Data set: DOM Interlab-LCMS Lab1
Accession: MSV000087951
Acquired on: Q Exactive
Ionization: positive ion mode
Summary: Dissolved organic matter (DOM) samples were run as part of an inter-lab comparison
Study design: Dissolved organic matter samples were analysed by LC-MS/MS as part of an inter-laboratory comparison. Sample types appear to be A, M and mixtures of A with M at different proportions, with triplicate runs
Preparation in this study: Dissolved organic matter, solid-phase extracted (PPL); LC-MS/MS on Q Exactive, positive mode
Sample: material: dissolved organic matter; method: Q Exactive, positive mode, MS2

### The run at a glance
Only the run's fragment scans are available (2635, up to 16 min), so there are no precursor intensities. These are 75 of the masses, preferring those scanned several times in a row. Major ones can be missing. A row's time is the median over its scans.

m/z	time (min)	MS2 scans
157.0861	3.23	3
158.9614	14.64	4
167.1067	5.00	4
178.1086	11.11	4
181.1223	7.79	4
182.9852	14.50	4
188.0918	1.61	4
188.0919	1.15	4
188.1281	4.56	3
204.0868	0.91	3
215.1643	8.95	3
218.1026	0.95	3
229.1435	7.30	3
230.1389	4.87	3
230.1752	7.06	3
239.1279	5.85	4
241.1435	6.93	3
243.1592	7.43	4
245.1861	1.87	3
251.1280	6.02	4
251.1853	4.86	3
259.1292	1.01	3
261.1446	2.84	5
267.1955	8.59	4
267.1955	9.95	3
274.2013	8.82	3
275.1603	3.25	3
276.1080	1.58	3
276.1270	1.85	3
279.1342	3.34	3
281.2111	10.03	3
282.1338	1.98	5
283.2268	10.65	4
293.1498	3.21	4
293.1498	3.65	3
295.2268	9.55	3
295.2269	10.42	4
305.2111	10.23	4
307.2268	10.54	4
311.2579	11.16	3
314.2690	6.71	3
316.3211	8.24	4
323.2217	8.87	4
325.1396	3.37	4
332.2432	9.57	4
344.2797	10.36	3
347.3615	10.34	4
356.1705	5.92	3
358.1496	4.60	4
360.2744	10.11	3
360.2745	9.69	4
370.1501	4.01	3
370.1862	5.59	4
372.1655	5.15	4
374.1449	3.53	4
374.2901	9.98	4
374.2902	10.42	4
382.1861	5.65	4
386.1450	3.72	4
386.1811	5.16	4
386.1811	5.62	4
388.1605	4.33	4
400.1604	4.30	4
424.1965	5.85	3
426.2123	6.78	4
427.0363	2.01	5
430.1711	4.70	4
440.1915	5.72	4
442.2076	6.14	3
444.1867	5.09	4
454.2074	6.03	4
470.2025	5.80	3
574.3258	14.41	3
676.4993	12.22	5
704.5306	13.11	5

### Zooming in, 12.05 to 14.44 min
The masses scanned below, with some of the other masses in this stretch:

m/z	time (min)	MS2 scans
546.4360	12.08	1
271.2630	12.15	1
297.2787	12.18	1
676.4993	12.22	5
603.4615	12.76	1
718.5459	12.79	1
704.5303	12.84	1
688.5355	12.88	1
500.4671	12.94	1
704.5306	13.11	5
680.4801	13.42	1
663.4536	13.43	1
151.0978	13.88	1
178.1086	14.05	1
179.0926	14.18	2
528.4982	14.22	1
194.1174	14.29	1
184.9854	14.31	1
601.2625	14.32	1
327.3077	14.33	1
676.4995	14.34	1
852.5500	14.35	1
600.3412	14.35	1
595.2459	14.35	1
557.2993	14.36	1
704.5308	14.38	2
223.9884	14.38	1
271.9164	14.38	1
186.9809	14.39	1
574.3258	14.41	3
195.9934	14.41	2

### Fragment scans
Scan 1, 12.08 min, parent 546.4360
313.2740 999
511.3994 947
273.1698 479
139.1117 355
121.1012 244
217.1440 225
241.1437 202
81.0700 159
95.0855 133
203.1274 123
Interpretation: Ion formula probably C30H60NO7+.
Peak assignments:
  m/z 511.3994 C30H55O6+ (H2O + NH3 lost)
  m/z 313.2740 C19H37O3+
  m/z 273.1698 C14H25O5+
  m/z 241.1437 C13H21O4+
  m/z 217.1440 C11H21O4+
  m/z 203.1274 C10H19O4+
  m/z 139.1117 C9H15O+
  m/z 95.0855 C7H11+
  m/z 81.0700 C6H9+

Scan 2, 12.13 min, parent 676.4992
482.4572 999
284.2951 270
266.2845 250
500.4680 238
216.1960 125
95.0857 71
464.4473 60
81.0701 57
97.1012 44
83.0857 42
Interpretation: Ion C36H70NO10+, likely [M+H]+ of C36H69NO10; structure open. (p = 0.96).
Ranked candidates for C36H69NO10 [M+H]+:
  CCCCCCCCCCCCCCCC(O)C(COC1OC(C(=O)O)C(O)C(O)C1O)NC(=O)C(O)CCCCCCCCCC (in silico): 0.19
  none of these: 0.81
Peak assignments:
  m/z 500.4680 C30H62NO4+
  m/z 482.4572 C30H60NO3+
  m/z 464.4473 C30H58NO2+
  m/z 284.2951 C18H38NO+
  m/z 266.2845 C18H36N+
  m/z 216.1960 C12H26NO2+
  m/z 97.1012 C7H13+
  m/z 95.0857 C7H11+
  m/z 83.0857 C6H11+
  m/z 81.0701 C6H9+

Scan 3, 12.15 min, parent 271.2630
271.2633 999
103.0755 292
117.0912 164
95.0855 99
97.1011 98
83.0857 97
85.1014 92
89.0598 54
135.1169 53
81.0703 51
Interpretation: Ion C17H35O2+, likely [M+H]+ of C17H34O2; structure open. (p = 1.00).
Peak assignments:
  m/z 271.2633 precursor
  m/z 135.1169 C10H15+
  m/z 117.0912 C6H13O2+
  m/z 103.0755 C5H11O2+
  m/z 97.1011 C7H13+
  m/z 95.0855 C7H11+
  m/z 85.1014 C6H13+
  m/z 83.0857 C6H11+
  m/z 81.0703 C6H9+

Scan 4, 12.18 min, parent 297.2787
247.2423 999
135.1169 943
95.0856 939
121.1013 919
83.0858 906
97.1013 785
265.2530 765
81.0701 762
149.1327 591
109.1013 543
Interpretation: Ion C19H37O2+, likely [M+H]+ of C19H36O2; structure open. (p = 0.84).
Peak assignments:
  m/z 265.2530 C18H33O+ (CH4O lost)
  m/z 247.2423 C18H31+
  m/z 149.1327 C11H17+
  m/z 135.1169 C10H15+
  m/z 109.1013 C8H13+
  m/z 97.1013 C7H13+
  m/z 95.0856 C7H11+
  m/z 83.0858 C6H11+
  m/z 81.0701 C6H9+

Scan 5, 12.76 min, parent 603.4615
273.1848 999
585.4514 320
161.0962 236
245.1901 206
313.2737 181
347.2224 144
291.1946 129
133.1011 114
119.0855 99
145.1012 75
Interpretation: Ion formula probably C37H63O6+.
Peak assignments:
  m/z 585.4514 C37H61O5+ (H2O lost)
  m/z 347.2224 C21H31O4+
  m/z 313.2737 C19H37O3+
  m/z 273.1848 C18H25O2+
  m/z 245.1901 C17H25O+
  m/z 161.0962 C11H13O+
  m/z 145.1012 C11H13+
  m/z 133.1011 C10H13+
  m/z 119.0855 C9H11+

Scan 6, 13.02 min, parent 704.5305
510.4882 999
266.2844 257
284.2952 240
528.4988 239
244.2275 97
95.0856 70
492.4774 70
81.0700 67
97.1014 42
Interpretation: Ion C38H74NO10+, likely [M+H]+ of C38H73NO10; structure open. (p = 0.99).
Ranked candidates for C38H73NO10 [M+H]+:
  Alpha-Galactouronosylceramide II, CCCCCCCCCCCCCCCC(O)C(COC1OC(C(=O)O)C(O)C(O)C1O)NC(=O)C(O)CCCCCCCCCCCC: 0.52
  none of these: 0.48
Peak assignments:
  m/z 528.4988 C32H66NO4+
  m/z 510.4882 C32H64NO3+
  m/z 492.4774 C32H62NO2+
  m/z 284.2952 C18H38NO+
  m/z 266.2844 C18H36N+
  m/z 244.2275 C14H30NO2+
  m/z 97.1014 C7H13+
  m/z 95.0856 C7H11+
  m/z 81.0700 C6H9+

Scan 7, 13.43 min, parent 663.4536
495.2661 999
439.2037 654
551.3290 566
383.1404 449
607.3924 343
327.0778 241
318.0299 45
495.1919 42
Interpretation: Neutral formula C42H63O4P ([M+H]+); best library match Tris(2,4-di-tert-butylphenyl)phosphate, SMILES CC(C)(C)c1ccc(OP(=O)(Oc2ccc(C(C)(C)C)cc2C(C)(C)C)Oc2ccc(C(C)(C)C)cc2C(C)(C)C)c(C(C)(C)C)c1. Stereochemistry is not determined.
Peak assignments:
  m/z 607.3924 C38H56O4P+ (C4H8 lost)
  m/z 551.3290 C34H48O4P+
  m/z 495.2661 C30H40O4P+
  m/z 439.2037 C26H32O4P+
  m/z 383.1404 C22H24O4P+

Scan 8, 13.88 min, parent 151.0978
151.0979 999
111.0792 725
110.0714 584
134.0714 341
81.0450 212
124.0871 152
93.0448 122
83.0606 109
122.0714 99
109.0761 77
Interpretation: The ion is C7H11N4+. (p = 0.99).
Peak assignments:
  m/z 151.0979 precursor
  m/z 134.0714 C7H8N3+ (NH3 lost)
  m/z 124.0871 C6H10N3+ (HCN lost)
  m/z 122.0714 C6H8N3+ (CH3N lost)
  m/z 110.0714 C5H8N3+ (C2H3N lost)
  m/z 109.0761 C6H9N2+ (CH2N2 lost)
  m/z 93.0448 C5H5N2+ (C2H6N2 lost)
  m/z 83.0606 C4H7N2+ (C3H4N2 lost)
  m/z 81.0450 C4H5N2+ (C3H6N2 lost)

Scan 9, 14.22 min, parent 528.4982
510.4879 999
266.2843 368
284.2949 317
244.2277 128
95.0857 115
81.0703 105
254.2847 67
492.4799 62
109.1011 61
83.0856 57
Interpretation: Ion C32H66NO4+, likely [M+H]+ of C32H65NO4; structure open. (p = 1.00).
Peak assignments:
  m/z 510.4879 C32H64NO3+ (H2O lost)
  m/z 284.2949 C18H38NO+
  m/z 266.2843 C18H36N+
  m/z 254.2847 C17H36N+
  m/z 244.2277 C14H30NO2+
  m/z 109.1011 C8H13+
  m/z 95.0857 C7H11+
  m/z 83.0856 C6H11+
  m/z 81.0703 C6H9+

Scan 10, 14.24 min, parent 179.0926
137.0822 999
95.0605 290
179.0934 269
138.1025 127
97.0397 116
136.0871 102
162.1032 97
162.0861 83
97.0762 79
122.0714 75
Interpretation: The ion is C8H11N4O+. (p = 0.96).
Peak assignments:
  m/z 179.0934 precursor
  m/z 137.0822 C6H9N4+ (C2H2O lost)
  m/z 136.0871 C7H10N3+ (HNCO lost)
  m/z 122.0714 C6H8N3+ (C2H3NO lost)
  m/z 97.0762 C5H9N2+ (C3H2N2O lost)
  m/z 97.0397 C4H5N2O+ (C4H6N2 lost)
  m/z 95.0605 C5H7N2+ (C3H4N2O lost)

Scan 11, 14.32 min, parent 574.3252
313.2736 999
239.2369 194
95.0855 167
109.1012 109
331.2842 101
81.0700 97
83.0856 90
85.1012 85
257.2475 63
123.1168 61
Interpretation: Tentatively the lipid SQMG 16:0 (C25H48O11S, [M+NH4]+). (p = 0.59).
Peak assignments:
  m/z 331.2842 C19H39O4+
  m/z 313.2736 C19H37O3+
  m/z 257.2475 C16H33O2+
  m/z 239.2369 C16H31O+
  m/z 123.1168 C9H15+
  m/z 109.1012 C8H13+
  m/z 95.0855 C7H11+
  m/z 85.1012 C6H13+
  m/z 83.0856 C6H11+
  m/z 81.0700 C6H9+

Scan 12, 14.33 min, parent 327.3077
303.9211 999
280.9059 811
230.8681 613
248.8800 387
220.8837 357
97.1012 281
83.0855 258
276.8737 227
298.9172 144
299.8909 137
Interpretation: Low-mass fragments fit 97.1012 C7H13+, 83.0855 C6H11+.

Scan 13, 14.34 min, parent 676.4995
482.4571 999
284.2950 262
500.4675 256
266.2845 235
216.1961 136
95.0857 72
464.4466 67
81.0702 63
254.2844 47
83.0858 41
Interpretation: Ion C36H70NO10+, likely [M+H]+ of C36H69NO10; structure open. (p = 0.96).
Ranked candidates for C36H69NO10 [M+H]+:
  CCCCCCCCCCCCCCCC(O)C(COC1OC(C(=O)O)C(O)C(O)C1O)NC(=O)C(O)CCCCCCCCCC (in silico): 0.19
  none of these: 0.81
Peak assignments:
  m/z 500.4675 C30H62NO4+
  m/z 482.4571 C30H60NO3+
  m/z 464.4466 C30H58NO2+
  m/z 284.2950 C18H38NO+
  m/z 266.2845 C18H36N+
  m/z 254.2844 C17H36N+
  m/z 216.1961 C12H26NO2+
  m/z 95.0857 C7H11+
  m/z 83.0858 C6H11+
  m/z 81.0702 C6H9+

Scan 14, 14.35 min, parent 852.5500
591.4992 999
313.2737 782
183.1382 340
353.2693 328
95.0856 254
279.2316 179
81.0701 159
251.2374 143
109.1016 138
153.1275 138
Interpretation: Low-mass fragments fit 153.1275 C10H17O+, 109.1016 C8H13+, 95.0856 C7H11+, 81.0701 C6H9+.

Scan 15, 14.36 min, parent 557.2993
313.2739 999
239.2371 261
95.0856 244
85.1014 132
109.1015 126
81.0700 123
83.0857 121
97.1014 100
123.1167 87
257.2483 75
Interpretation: Elutes with scan 11, and the two masses fit one molecule, C25H48O11S, as [M+NH4]+ there and [M+H]+ here. That would make the ion C25H49O11S+.
Peak assignments:
  m/z 313.2739 C19H37O3+
  m/z 257.2483 C16H33O2+
  m/z 239.2371 C16H31O+
  m/z 123.1167 C9H15+
  m/z 109.1015 C8H13+
  m/z 97.1014 C7H13+
  m/z 95.0856 C7H11+
  m/z 85.1014 C6H13+
  m/z 83.0857 C6H11+
  m/z 81.0700 C6H9+

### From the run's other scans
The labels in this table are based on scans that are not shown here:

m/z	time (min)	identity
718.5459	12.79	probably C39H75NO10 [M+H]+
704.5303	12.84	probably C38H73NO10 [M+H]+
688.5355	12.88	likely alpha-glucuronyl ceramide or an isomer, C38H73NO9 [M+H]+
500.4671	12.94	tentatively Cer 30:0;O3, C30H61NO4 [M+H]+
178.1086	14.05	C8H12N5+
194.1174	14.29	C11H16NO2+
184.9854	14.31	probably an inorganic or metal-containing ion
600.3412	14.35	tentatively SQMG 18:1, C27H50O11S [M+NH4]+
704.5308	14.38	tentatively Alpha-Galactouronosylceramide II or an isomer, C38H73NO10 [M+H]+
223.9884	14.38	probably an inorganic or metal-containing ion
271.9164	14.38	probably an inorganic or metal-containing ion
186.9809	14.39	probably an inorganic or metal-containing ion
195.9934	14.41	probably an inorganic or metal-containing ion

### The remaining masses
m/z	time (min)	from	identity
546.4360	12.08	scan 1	tentatively C30H60NO7+
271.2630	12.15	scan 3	probably C17H34O2 [M+H]+
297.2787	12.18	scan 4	probably C19H36O2 [M+H]+
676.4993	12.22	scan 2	probably C36H69NO10 [M+H]+
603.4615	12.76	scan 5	tentatively C37H63O6+
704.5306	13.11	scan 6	probably C38H73NO10 [M+H]+
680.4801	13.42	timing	probably [M+NH4]+ of the molecule that gives 663.4536 (putatively Tris(2,4-di-tert-butylphenyl)phosphate), usually a lab contaminant
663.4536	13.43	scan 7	putatively Tris(2,4-di-tert-butylphenyl)phosphate, C42H63O4P [M+H]+, usually a lab contaminant
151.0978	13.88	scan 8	C7H11N4+
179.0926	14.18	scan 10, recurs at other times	C8H11N4O+ (perhaps background, or a peak's tail)
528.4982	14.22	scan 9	probably C32H65NO4 [M+H]+
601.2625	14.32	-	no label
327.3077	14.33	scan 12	no label
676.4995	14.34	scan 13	probably C36H69NO10 [M+H]+
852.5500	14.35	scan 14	no label
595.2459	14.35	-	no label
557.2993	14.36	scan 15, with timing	probably [M+H]+ of the molecule that gives 574.3258 (tentatively SQMG 16:0)
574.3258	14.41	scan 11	tentatively SQMG 16:0, C25H48O11S [M+NH4]+

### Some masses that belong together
- At 13.43 min, 2 masses probably come from one molecule, putatively Tris(2,4-di-tert-butylphenyl)phosphate (C42H63O4P), usually a lab contaminant: 663.4536 [M+H]+ and 680.4801 [M+NH4]+.
- At 14.41 min, 2 masses probably come from one molecule, tentatively SQMG 16:0 (C25H48O11S): 574.3258 [M+NH4]+ and 557.2993 [M+H]+.